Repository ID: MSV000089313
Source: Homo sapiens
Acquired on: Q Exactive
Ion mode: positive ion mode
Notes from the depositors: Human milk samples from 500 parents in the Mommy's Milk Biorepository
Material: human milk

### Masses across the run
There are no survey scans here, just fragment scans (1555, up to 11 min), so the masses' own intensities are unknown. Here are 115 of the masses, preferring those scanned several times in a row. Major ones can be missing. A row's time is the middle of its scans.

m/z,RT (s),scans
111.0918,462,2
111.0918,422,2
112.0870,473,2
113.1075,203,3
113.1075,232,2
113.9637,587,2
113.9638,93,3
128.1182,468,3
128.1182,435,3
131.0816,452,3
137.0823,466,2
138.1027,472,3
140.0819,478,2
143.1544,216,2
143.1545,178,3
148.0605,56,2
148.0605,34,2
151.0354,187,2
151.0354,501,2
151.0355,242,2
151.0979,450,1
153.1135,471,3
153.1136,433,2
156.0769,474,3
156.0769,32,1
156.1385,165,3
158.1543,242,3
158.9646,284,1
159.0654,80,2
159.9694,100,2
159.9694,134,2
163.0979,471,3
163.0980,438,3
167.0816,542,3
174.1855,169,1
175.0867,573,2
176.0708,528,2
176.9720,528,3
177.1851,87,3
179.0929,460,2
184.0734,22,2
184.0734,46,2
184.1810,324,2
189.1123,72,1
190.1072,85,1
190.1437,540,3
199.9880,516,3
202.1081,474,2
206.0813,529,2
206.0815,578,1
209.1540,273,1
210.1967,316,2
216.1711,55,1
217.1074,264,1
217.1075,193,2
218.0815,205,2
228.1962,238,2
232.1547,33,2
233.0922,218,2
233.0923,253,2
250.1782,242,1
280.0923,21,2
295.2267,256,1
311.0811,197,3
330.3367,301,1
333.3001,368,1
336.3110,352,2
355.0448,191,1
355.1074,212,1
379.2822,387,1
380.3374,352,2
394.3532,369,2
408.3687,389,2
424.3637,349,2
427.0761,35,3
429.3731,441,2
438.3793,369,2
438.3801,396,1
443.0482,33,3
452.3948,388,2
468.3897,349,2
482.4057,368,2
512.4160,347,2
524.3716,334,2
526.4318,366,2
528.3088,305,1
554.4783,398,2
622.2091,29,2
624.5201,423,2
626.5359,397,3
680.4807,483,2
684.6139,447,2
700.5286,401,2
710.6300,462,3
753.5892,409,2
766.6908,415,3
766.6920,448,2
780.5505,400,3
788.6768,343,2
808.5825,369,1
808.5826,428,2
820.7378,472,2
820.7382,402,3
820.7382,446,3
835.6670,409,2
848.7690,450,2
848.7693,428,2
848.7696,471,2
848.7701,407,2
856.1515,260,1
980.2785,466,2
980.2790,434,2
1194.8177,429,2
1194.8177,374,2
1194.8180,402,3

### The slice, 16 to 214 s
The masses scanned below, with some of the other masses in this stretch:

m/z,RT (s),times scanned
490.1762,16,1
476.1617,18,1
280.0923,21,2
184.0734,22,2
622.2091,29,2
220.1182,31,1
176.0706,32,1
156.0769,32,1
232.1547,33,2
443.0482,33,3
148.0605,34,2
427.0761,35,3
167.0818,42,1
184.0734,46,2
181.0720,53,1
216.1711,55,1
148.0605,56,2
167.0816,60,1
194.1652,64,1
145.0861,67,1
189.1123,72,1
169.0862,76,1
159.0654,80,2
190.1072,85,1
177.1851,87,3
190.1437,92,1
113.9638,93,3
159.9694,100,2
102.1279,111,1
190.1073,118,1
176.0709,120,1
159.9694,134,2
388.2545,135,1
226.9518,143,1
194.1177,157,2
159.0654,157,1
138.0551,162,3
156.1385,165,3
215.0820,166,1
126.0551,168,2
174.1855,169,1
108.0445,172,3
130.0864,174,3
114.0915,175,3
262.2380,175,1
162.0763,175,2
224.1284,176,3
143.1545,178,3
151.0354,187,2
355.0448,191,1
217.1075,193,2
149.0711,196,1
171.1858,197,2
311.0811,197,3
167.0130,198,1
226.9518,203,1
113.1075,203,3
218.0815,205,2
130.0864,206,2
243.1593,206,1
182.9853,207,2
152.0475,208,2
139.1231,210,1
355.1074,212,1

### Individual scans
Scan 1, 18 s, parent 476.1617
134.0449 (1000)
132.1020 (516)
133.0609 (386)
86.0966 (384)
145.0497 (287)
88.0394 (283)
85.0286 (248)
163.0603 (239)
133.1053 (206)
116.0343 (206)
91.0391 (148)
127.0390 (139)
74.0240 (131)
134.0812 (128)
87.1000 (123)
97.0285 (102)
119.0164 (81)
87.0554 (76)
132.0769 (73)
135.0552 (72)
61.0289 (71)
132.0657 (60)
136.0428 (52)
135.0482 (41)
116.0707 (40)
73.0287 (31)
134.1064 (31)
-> Low-mass fragments fit 163.0603 C6H11O5+, 145.0497 C6H9O4+, 134.0812 C5H12NO3+, 132.1020 C6H14NO2+, 132.0657 C5H10NO3+, 127.0390 C6H7O3+, 116.0343 C4H6NO3+, 97.0285 C5H5O2+, 91.0391 C3H7O3+, 88.0394 C3H6NO2+, 87.0554 C3H7N2O+, 86.0966 C5H12N+, 85.0286 C4H5O2+, 74.0240 C2H4NO2+, 61.0289 C2H5O2+. Often a marker: 163.0603 (hexose oxonium), 86.0966 (leucine or isoleucine immonium); isomers are possible. Tentative formulas, best first: C24H27N3NaO4S+ 0.09. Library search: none.

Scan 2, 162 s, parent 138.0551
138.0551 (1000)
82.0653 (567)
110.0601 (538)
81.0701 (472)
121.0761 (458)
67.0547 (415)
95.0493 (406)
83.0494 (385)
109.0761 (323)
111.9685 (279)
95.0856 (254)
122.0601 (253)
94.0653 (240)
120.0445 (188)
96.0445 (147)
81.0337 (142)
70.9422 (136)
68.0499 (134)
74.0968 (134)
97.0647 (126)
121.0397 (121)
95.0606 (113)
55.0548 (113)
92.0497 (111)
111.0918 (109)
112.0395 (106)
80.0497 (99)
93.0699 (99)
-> Ion formula C7H8NO2+; adduct and structure open.
Fragment ions:
- 138.0551 precursor
- 120.0445 C7H6NO+ (loss of H2O)
- 112.0395 C5H6NO2+ (loss of C2H2)
- 110.0601 C6H8NO+ (loss of CO)
- 96.0445 C5H6NO+ (loss of C2H2O)
- 95.0493 C6H7O+ (loss of HNCO)
- 94.0653 C6H8N+ (loss of CO2)
- 92.0497 C6H6N+ (loss of CH2O2)
- 83.0494 C5H7O+ (loss of C2HNO)
- 82.0653 C5H8N+ (loss of C2O2)
- 81.0337 C5H5O+ (loss of C2H3NO)
- 80.0497 C5H6N+ (loss of C2H2O2)
- 68.0499 C4H6N+ (loss of C3H2O2)
- 67.0547 C5H7+ (loss of C2HNO2)
- 55.0548 C4H7+ (loss of C3HNO2)

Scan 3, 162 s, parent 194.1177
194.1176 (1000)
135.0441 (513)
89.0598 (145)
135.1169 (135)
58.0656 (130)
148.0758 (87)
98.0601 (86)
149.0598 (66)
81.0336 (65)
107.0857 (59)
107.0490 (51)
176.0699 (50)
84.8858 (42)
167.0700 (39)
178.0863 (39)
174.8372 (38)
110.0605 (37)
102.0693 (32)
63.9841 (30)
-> Ion formula C11H16NO2+; adduct and structure open.
Fragment ions:
- 194.1176 precursor
- 178.0863 C10H12NO2+ (loss of CH4)
- 149.0598 C9H9O2+ (loss of C2H7N)
- 148.0758 C9H10NO+ (loss of C2H6O)
- 135.1169 C10H15+ (loss of CHNO2)
- 135.0441 C8H7O2+ (loss of C3H9N)
- 110.0605 C6H8NO+ (loss of C5H8O)
- 107.0857 C8H11+ (loss of C3H5NO2)
- 107.0490 C7H7O+ (loss of C4H9NO)
- 98.0601 C5H8NO+ (loss of C6H8O)
- 81.0336 C5H5O+
- 58.0656 C3H8N+
Candidates, with the chance of each:
- (4-carboxyphenyl)methyl-trimethylazanium, C[N+](C)(C)Cc1ccc(C(=O)O)cc1 as [M]+ 0.25
- Butyl 4-aminobenzoate, CCCCOC(=O)c1ccc(N)cc1 as [M+H]+ 0.07
- not listed 0.68

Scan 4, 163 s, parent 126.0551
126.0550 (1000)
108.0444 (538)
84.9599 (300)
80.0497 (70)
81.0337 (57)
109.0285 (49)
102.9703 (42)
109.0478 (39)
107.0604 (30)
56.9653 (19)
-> C6H8NO2+; most likely C6H7NO2 as [M+H]+. No structure assigned. Likely class: Phenols.
Fragment ions:
- 126.0550 precursor
- 109.0285 C6H5O2+ (loss of NH3)
- 108.0444 C6H6NO+ (loss of H2O)
- 81.0337 C5H5O+ (loss of CH3NO)
- 80.0497 C5H6N+ (loss of CH2O2)
Candidates for C6H7NO2 [M+H]+, with the chance of each:
- 4-aminobenzene-1,3-diol, Nc1ccc(O)cc1O 0.11
- 4-Aminocatechol, Nc1ccc(O)c(O)c1 0.11
- 3-aminobenzene-1,2-diol, Nc1cccc(O)c1O 0.07
- 2-aminobenzene-1,3-diol, Nc1c(O)cccc1O 0.05
- aminohydroquinone, Nc1cc(O)ccc1O 0.04
- not listed 0.62

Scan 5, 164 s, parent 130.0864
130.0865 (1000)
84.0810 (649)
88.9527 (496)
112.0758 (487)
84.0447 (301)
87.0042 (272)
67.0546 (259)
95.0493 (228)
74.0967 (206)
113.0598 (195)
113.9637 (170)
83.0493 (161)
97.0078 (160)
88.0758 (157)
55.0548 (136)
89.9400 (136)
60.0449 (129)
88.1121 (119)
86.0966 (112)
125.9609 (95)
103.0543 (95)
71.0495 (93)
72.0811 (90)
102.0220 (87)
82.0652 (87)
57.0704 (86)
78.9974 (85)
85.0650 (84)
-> Ion formula C6H12NO2+; adduct and structure open.
Fragment ions:
- 130.0865 precursor
- 113.0598 C6H9O2+ (loss of NH3)
- 112.0758 C6H10NO+ (loss of H2O)
- 95.0493 C6H7O+ (loss of H2O + NH3)
- 88.0758 C4H10NO+ (loss of C2H2O)
- 86.0966 C5H12N+ (loss of CO2)
- 85.0650 C5H9O+ (loss of CH3NO)
- 84.0810 C5H10N+ (loss of CH2O2)
- 84.0447 C4H6NO+ (loss of C2H6O)
- 83.0493 C5H7O+ (loss of CH5NO)
- 82.0652 C5H8N+ (loss of CH4O2)
- 74.0967 C4H12N+ (loss of C2O2)
- 72.0811 C4H10N+ (loss of C2H2O2)
- 71.0495 C4H7O+ (loss of C2H5NO)
- 67.0546 C5H7+ (loss of CH5NO2)
- 60.0449 C2H6NO+ (loss of C4H6O)
- 57.0704 C4H9+ (loss of C2H3NO2)
- 55.0548 C4H7+ (loss of C2H5NO2)

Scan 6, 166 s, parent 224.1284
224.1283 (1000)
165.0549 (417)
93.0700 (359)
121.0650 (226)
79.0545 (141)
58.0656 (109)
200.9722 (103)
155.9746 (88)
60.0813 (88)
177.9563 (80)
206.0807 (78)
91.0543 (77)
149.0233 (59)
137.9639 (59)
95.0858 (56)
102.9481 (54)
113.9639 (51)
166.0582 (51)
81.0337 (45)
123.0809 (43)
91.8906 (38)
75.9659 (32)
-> Ion formula C12H18NO3+; adduct and structure open.
Fragment ions:
- 224.1283 precursor
- 165.0549 C9H9O3+ (loss of C3H9N)
- 123.0809 C8H11O+
- 121.0650 C8H9O+
- 95.0858 C7H11+
- 93.0700 C7H9+
- 91.0543 C7H7+
- 81.0337 C5H5O+
- 79.0545 C6H7+
- 60.0813 C3H10N+
- 58.0656 C3H8N+

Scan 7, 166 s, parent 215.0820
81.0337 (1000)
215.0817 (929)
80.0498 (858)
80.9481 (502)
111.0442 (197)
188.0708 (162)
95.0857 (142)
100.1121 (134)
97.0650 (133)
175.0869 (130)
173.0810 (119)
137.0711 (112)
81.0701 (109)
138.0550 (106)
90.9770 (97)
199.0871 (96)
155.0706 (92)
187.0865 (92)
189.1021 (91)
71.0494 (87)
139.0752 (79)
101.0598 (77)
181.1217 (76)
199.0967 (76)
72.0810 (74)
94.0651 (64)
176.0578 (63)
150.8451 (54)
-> Ion formula C12H11N2O2+; adduct and structure open.
Fragment ions:
- 215.0817 precursor
- 188.0708 C11H10NO2+ (loss of HCN)
- 187.0865 C11H11N2O+ (loss of CO)
- 138.0550 C7H8NO2+ (loss of C5H3N)
- 111.0442 C6H7O2+
- 94.0651 C6H8N+
- 81.0337 C5H5O+
- 80.0498 C5H6N+
- 71.0494 C4H7O+

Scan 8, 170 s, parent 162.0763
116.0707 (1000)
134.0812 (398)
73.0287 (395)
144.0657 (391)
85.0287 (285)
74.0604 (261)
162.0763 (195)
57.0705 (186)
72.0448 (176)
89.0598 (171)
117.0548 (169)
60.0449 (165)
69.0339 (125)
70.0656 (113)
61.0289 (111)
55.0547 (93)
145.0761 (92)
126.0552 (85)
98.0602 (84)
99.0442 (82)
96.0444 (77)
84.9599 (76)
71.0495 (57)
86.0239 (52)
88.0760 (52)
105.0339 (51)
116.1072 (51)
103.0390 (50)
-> Ion formula C6H12NO4+; adduct and structure open.
Fragment ions:
- 162.0763 precursor
- 144.0657 C6H10NO3+ (loss of H2O)
- 134.0812 C5H12NO3+ (loss of CO)
- 126.0552 C6H8NO2+ (loss of 2 H2O)
- 117.0548 C5H9O3+ (loss of CH3NO)
- 116.0707 C5H10NO2+ (loss of CH2O2)
- 103.0390 C4H7O3+ (loss of C2H5NO)
- 99.0442 C5H7O2+ (loss of CH5NO2)
- 98.0602 C5H8NO+ (loss of CH2O2 + H2O)
- 96.0444 C5H6NO+
- 89.0598 C4H9O2+ (loss of C2H3NO2)
- 88.0760 C4H10NO+ (loss of C2H2O3)
- 86.0239 C3H4NO2+ (loss of C3H8O2)
- 85.0287 C4H5O2+ (loss of C2H7NO2)
- 74.0604 C3H8NO+ (loss of C3H4O3)
- 73.0287 C3H5O2+ (loss of C3H7NO2)
- 72.0448 C3H6NO+ (loss of C3H6O3)
- 71.0495 C4H7O+ (loss of C2H5NO3)
- 70.0656 C4H8N+ (loss of C2H4O4)
- 69.0339 C4H5O+ (loss of C2H7NO3)
- 61.0289 C2H5O2+
- 60.0449 C2H6NO+
- 57.0705 C4H9+
- 55.0547 C4H7+

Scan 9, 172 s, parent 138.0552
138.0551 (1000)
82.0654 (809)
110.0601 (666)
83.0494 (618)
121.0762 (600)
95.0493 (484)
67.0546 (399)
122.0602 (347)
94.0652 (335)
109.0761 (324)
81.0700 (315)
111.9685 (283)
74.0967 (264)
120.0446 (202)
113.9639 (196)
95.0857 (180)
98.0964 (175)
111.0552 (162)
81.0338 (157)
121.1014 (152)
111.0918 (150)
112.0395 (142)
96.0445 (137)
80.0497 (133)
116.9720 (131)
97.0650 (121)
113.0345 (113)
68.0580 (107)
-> Ion formula C7H8NO2+; adduct and structure open.
Fragment ions:
- 138.0551 precursor
- 120.0446 C7H6NO+ (loss of H2O)
- 112.0395 C5H6NO2+ (loss of C2H2)
- 110.0601 C6H8NO+ (loss of CO)
- 96.0445 C5H6NO+ (loss of C2H2O)
- 95.0493 C6H7O+ (loss of HNCO)
- 94.0652 C6H8N+ (loss of CO2)
- 83.0494 C5H7O+ (loss of C2HNO)
- 82.0654 C5H8N+ (loss of C2O2)
- 81.0338 C5H5O+ (loss of C2H3NO)
- 80.0497 C5H6N+ (loss of C2H2O2)
- 67.0546 C5H7+ (loss of C2HNO2)

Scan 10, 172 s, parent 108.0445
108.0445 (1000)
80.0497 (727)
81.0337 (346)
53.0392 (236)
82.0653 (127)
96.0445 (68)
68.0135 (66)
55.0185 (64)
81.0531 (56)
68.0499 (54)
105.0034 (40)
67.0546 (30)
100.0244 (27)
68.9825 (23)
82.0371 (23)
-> Ion formula C6H6NO+; adduct and structure open.
Fragment ions:
- 108.0445 precursor
- 81.0337 C5H5O+ (loss of HCN)
- 80.0497 C5H6N+ (loss of CO)
- 68.0135 C3H2NO+ (loss of C3H4)
- 55.0185 C3H3O+ (loss of C3H3N)
- 53.0392 C4H5+ (loss of C2HNO)
Candidates, with the chance of each:
- 3-amino-4-hydroxycyclohexa-2,5-dien-1-one, NC1=CC(=O)C=CC1O as [M+H-H2O]+ 0.09
- Pyridine-3-carbaldehyde, O=Cc1cccnc1 as [M+H]+ 0.05
- not listed 0.86

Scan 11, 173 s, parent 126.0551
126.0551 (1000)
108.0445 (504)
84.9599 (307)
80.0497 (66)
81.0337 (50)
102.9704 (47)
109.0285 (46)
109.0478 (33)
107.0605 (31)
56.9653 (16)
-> C6H8NO2+; most likely C6H7NO2 as [M+H]+. No structure assigned. Likely class: Phenols.
Fragment ions:
- 126.0551 precursor
- 109.0285 C6H5O2+ (loss of NH3)
- 108.0445 C6H6NO+ (loss of H2O)
- 81.0337 C5H5O+ (loss of CH3NO)
- 80.0497 C5H6N+ (loss of CH2O2)
Candidates for C6H7NO2 [M+H]+, with the chance of each:
- 4-aminobenzene-1,3-diol, Nc1ccc(O)cc1O 0.11
- 4-Aminocatechol, Nc1ccc(O)c(O)c1 0.11
- 3-aminobenzene-1,2-diol, Nc1cccc(O)c1O 0.07
- 2-aminobenzene-1,3-diol, Nc1c(O)cccc1O 0.05
- aminohydroquinone, Nc1cc(O)ccc1O 0.04
- not listed 0.62

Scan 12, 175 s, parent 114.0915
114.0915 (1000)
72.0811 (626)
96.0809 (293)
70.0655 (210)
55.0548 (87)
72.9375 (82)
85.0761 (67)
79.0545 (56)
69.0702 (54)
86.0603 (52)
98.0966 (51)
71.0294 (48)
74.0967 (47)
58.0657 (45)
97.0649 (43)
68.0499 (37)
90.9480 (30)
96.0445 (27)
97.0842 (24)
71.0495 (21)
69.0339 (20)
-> Ion formula C6H12NO+; adduct and structure open.
Fragment ions:
- 114.0915 precursor
- 97.0649 C6H9O+ (loss of NH3)
- 96.0809 C6H10N+ (loss of H2O)
- 86.0603 C4H8NO+ (loss of C2H4)
- 79.0545 C6H7+ (loss of H2O + NH3)
- 72.0811 C4H10N+ (loss of C2H2O)
- 70.0655 C4H8N+ (loss of C2H4O)
- 69.0702 C5H9+ (loss of CH3NO)
- 68.0499 C4H6N+ (loss of C2H6O)
- 58.0657 C3H8N+ (loss of C3H4O)
- 55.0548 C4H7+ (loss of C2H5NO)

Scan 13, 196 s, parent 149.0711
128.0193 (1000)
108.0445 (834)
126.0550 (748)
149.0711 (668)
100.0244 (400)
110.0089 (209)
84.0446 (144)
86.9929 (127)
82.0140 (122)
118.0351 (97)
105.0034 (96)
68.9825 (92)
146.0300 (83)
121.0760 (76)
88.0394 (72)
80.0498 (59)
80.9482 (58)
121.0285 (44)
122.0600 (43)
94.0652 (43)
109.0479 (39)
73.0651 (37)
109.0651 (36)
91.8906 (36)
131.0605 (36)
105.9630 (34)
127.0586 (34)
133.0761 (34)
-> Ion formula C8H9N2O+; adduct and structure open. This scan alone may not settle the call. Some main peaks are unassigned, so the spectrum may be mixed.

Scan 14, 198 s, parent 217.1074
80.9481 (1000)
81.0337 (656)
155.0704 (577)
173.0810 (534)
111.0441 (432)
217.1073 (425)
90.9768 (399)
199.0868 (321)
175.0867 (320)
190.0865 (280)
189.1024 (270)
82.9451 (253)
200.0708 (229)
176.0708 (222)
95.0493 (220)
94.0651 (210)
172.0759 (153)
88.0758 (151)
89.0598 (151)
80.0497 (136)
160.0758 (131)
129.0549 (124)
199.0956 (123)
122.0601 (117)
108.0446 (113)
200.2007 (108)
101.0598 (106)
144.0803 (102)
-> Ion formula probably C10H17O5+. This scan alone may not settle the call. Some main peaks are unassigned, so the spectrum may be mixed.

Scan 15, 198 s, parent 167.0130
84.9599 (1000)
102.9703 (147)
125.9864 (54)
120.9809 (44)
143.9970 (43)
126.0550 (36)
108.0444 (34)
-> Reads as inorganic or metal-containing ion.

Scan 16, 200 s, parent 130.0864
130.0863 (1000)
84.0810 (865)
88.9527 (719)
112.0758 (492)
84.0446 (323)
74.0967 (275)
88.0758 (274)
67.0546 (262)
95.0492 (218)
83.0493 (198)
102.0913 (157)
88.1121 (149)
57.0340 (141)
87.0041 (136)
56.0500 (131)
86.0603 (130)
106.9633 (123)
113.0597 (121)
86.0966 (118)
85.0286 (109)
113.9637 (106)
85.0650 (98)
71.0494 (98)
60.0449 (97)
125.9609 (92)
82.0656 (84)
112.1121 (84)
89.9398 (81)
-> C6H12NO2+; most likely C6H11NO2 as [M+H]+. No structure assigned.
Fragment ions:
- 130.0863 precursor
- 113.0597 C6H9O2+ (loss of NH3)
- 112.0758 C6H10NO+ (loss of H2O)
- 102.0913 C5H12NO+ (loss of CO)
- 95.0492 C6H7O+ (loss of H2O + NH3)
- 88.0758 C4H10NO+ (loss of C2H2O)
- 86.0966 C5H12N+ (loss of CO2)
- 86.0603 C4H8NO+ (loss of C2H4O)
- 85.0650 C5H9O+ (loss of CH3NO)
- 85.0286 C4H5O2+ (loss of C2H7N)
- 84.0810 C5H10N+ (loss of CH2O2)
- 84.0446 C4H6NO+ (loss of C2H6O)
- 83.0493 C5H7O+ (loss of CH5NO)
- 82.0656 C5H8N+ (loss of CH4O2)
- 74.0967 C4H12N+ (loss of C2O2)
- 71.0494 C4H7O+ (loss of C2H5NO)
- 67.0546 C5H7+ (loss of CH5NO2)
- 60.0449 C2H6NO+ (loss of C4H6O)
- 57.0340 C3H5O+ (loss of C3H7NO)
- 56.0500 C3H6N+ (loss of C3H6O2)

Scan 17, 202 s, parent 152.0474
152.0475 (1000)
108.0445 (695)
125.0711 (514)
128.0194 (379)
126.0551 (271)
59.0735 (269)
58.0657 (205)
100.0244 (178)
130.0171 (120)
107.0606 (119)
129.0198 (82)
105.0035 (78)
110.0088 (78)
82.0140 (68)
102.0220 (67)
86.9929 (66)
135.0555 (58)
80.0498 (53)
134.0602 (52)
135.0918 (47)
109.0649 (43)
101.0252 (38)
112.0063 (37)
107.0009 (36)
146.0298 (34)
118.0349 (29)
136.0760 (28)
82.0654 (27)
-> Ion formula probably C6H11KNO+. This ion alone may not settle the call. Some main peaks are unassigned, so the spectrum may be mixed.

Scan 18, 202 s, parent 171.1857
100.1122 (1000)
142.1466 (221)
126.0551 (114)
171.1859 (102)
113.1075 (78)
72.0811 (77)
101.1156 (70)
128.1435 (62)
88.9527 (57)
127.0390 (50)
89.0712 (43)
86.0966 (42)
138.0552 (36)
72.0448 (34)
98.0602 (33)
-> C10H23N2+; most likely C10H22N2 as [M+H]+. No structure assigned.
Fragment ions:
- 171.1859 precursor
- 128.1435 C8H18N+ (loss of C2H5N)
- 113.1075 C6H13N2+ (loss of C4H10)
- 100.1122 C6H14N+ (loss of C4H9N)
- 86.0966 C5H12N+ (loss of C5H11N)
- 72.0811 C4H10N+ (loss of C6H13N)
Candidates for C10H22N2 [M+H]+, with the chance of each:
- N,N,N',N'-tetraethylethene-1,2-diamine, CCN(C=CN(CC)CC)CC 0.17
- not listed 0.83

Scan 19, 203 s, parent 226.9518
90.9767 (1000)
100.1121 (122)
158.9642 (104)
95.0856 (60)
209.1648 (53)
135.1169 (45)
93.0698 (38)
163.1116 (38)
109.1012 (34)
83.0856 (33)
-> Reads as salt cluster ion.

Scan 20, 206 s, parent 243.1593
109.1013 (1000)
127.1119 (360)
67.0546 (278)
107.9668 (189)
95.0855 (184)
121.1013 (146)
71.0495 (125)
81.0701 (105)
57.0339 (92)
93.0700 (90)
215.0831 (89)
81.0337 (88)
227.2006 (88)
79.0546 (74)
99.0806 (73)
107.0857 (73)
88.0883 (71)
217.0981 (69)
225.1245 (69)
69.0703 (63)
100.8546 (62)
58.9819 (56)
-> C13H23O4+; most likely C13H22O4 as [M+H]+. No structure assigned.
Fragment ions:
- 127.1119 C8H15O+
- 121.1013 C9H13+
- 109.1013 C8H13+
- 107.0857 C8H11+
- 99.0806 C6H11O+
- 95.0855 C7H11+
- 93.0700 C7H9+
- 81.0701 C6H9+
- 81.0337 C5H5O+
- 79.0546 C6H7+
- 71.0495 C4H7O+
- 69.0703 C5H9+
- 67.0546 C5H7+
- 57.0339 C3H5O+

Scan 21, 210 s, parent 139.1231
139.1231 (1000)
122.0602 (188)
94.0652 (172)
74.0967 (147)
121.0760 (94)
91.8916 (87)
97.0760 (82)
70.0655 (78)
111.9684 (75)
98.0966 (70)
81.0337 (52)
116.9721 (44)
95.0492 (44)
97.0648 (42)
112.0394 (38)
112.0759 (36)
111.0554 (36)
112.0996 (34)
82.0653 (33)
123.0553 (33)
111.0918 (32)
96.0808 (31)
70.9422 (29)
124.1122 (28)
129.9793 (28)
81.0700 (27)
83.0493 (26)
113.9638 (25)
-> Ion formula probably C8H15N2+.

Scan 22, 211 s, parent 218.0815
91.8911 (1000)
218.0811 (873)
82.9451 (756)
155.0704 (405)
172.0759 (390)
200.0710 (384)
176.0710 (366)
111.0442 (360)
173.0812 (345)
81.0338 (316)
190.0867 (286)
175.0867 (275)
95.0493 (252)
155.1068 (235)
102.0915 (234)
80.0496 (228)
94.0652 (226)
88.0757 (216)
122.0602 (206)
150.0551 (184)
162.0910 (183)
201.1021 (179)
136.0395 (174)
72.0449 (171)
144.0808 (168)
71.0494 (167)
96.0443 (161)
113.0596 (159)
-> C12H12NO3+; most likely C12H11NO3 as [M+H]+. No structure assigned. This scan alone may not settle the call.
Fragment ions:
- 218.0811 precursor
- 200.0710 C12H10NO2+ (loss of H2O)
- 190.0867 C11H12NO2+ (loss of CO)
- 176.0710 C10H10NO2+ (loss of C2H2O)
- 172.0759 C11H10NO+ (loss of CH2O2)
- 162.0910 C10H12NO+ (loss of C2O2)
- 150.0551 C8H8NO2+ (loss of C4H4O)
- 144.0808 C10H10N+ (loss of C2H2O3)
- 136.0395 C7H6NO2+ (loss of C5H6O)
- 122.0602 C7H8NO+ (loss of C5H4O2)
- 113.0596 C6H9O2+
- 111.0442 C6H7O2+
- 96.0443 C5H6NO+
- 95.0493 C6H7O+
- 94.0652 C6H8N+
- 81.0338 C5H5O+
- 80.0496 C5H6N+
- 72.0449 C3H6NO+
- 71.0494 C4H7O+

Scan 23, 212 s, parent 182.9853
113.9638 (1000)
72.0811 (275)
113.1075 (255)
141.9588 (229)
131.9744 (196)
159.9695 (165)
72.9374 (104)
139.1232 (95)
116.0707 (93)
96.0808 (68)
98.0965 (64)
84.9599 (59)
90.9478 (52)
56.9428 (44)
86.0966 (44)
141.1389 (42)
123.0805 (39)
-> Reads as inorganic or metal-containing ion.

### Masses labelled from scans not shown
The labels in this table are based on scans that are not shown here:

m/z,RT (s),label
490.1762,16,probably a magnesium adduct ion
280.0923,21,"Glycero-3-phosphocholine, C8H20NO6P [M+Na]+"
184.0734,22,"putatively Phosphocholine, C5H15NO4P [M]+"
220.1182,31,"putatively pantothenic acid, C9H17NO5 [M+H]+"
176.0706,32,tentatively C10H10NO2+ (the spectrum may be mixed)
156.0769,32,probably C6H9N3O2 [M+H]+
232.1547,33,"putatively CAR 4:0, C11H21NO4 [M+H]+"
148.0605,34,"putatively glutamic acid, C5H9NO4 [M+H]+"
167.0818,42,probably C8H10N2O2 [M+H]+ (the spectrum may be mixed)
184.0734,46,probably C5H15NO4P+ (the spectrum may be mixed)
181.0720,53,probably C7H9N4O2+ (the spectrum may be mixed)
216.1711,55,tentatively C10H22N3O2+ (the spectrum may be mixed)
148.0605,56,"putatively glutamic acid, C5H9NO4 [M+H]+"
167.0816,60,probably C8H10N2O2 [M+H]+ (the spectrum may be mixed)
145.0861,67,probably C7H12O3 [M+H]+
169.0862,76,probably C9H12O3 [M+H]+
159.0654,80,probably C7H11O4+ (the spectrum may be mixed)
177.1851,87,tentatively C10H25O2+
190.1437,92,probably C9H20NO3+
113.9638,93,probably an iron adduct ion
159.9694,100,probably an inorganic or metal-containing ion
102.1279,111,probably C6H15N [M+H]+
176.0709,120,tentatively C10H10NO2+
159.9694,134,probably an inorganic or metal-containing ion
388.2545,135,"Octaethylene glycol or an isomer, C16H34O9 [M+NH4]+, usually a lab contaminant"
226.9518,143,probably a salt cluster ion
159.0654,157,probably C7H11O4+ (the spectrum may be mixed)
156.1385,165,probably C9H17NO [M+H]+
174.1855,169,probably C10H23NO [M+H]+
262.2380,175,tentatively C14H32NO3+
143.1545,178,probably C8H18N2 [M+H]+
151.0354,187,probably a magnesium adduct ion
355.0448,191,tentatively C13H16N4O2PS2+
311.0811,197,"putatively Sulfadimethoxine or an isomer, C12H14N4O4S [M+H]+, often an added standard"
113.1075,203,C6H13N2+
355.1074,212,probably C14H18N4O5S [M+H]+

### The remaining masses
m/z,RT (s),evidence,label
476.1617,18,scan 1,unknown
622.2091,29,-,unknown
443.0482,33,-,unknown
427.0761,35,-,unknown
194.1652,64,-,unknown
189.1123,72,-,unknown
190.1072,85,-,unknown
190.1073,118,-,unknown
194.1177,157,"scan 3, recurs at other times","C11H16NO2+ (perhaps background, or a peak's tail)"
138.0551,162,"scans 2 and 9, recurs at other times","C7H8NO2+ (perhaps background, or a peak's tail)"
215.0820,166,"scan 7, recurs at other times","C12H11N2O2+ (perhaps background, or a peak's tail)"
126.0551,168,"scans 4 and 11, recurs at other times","probably C6H7NO2 [M+H]+ (perhaps background, or a peak's tail)"
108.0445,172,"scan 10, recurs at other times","C6H6NO+ (perhaps background, or a peak's tail)"
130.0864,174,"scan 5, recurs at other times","C6H12NO2+ (perhaps background, or a peak's tail)"
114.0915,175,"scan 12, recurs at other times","C6H12NO+ (perhaps background, or a peak's tail)"
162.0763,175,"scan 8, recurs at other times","C6H12NO4+ (perhaps background, or a peak's tail)"
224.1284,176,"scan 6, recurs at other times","C12H18NO3+ (perhaps background, or a peak's tail)"
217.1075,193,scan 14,tentatively C10H17O5+ (the spectrum may be mixed)
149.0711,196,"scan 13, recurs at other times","probably C8H9N2O+ (the spectrum may be mixed) (perhaps background, or a peak's tail)"
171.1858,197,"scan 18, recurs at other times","probably C10H22N2 [M+H]+ (perhaps background, or a peak's tail)"
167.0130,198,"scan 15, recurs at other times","probably an inorganic or metal-containing ion (perhaps background, or a peak's tail)"
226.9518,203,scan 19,probably a salt cluster ion
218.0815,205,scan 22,probably C12H11NO3 [M+H]+
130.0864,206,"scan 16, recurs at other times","probably C6H11NO2 [M+H]+ (perhaps background, or a peak's tail)"
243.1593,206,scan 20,probably C13H22O4 [M+H]+
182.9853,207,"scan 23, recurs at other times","probably an inorganic or metal-containing ion (perhaps background, or a peak's tail)"
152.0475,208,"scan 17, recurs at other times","tentatively C6H11KNO+ (the spectrum may be mixed) (perhaps background, or a peak's tail)"
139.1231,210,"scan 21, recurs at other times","tentatively C8H15N2+ (perhaps background, or a peak's tail)"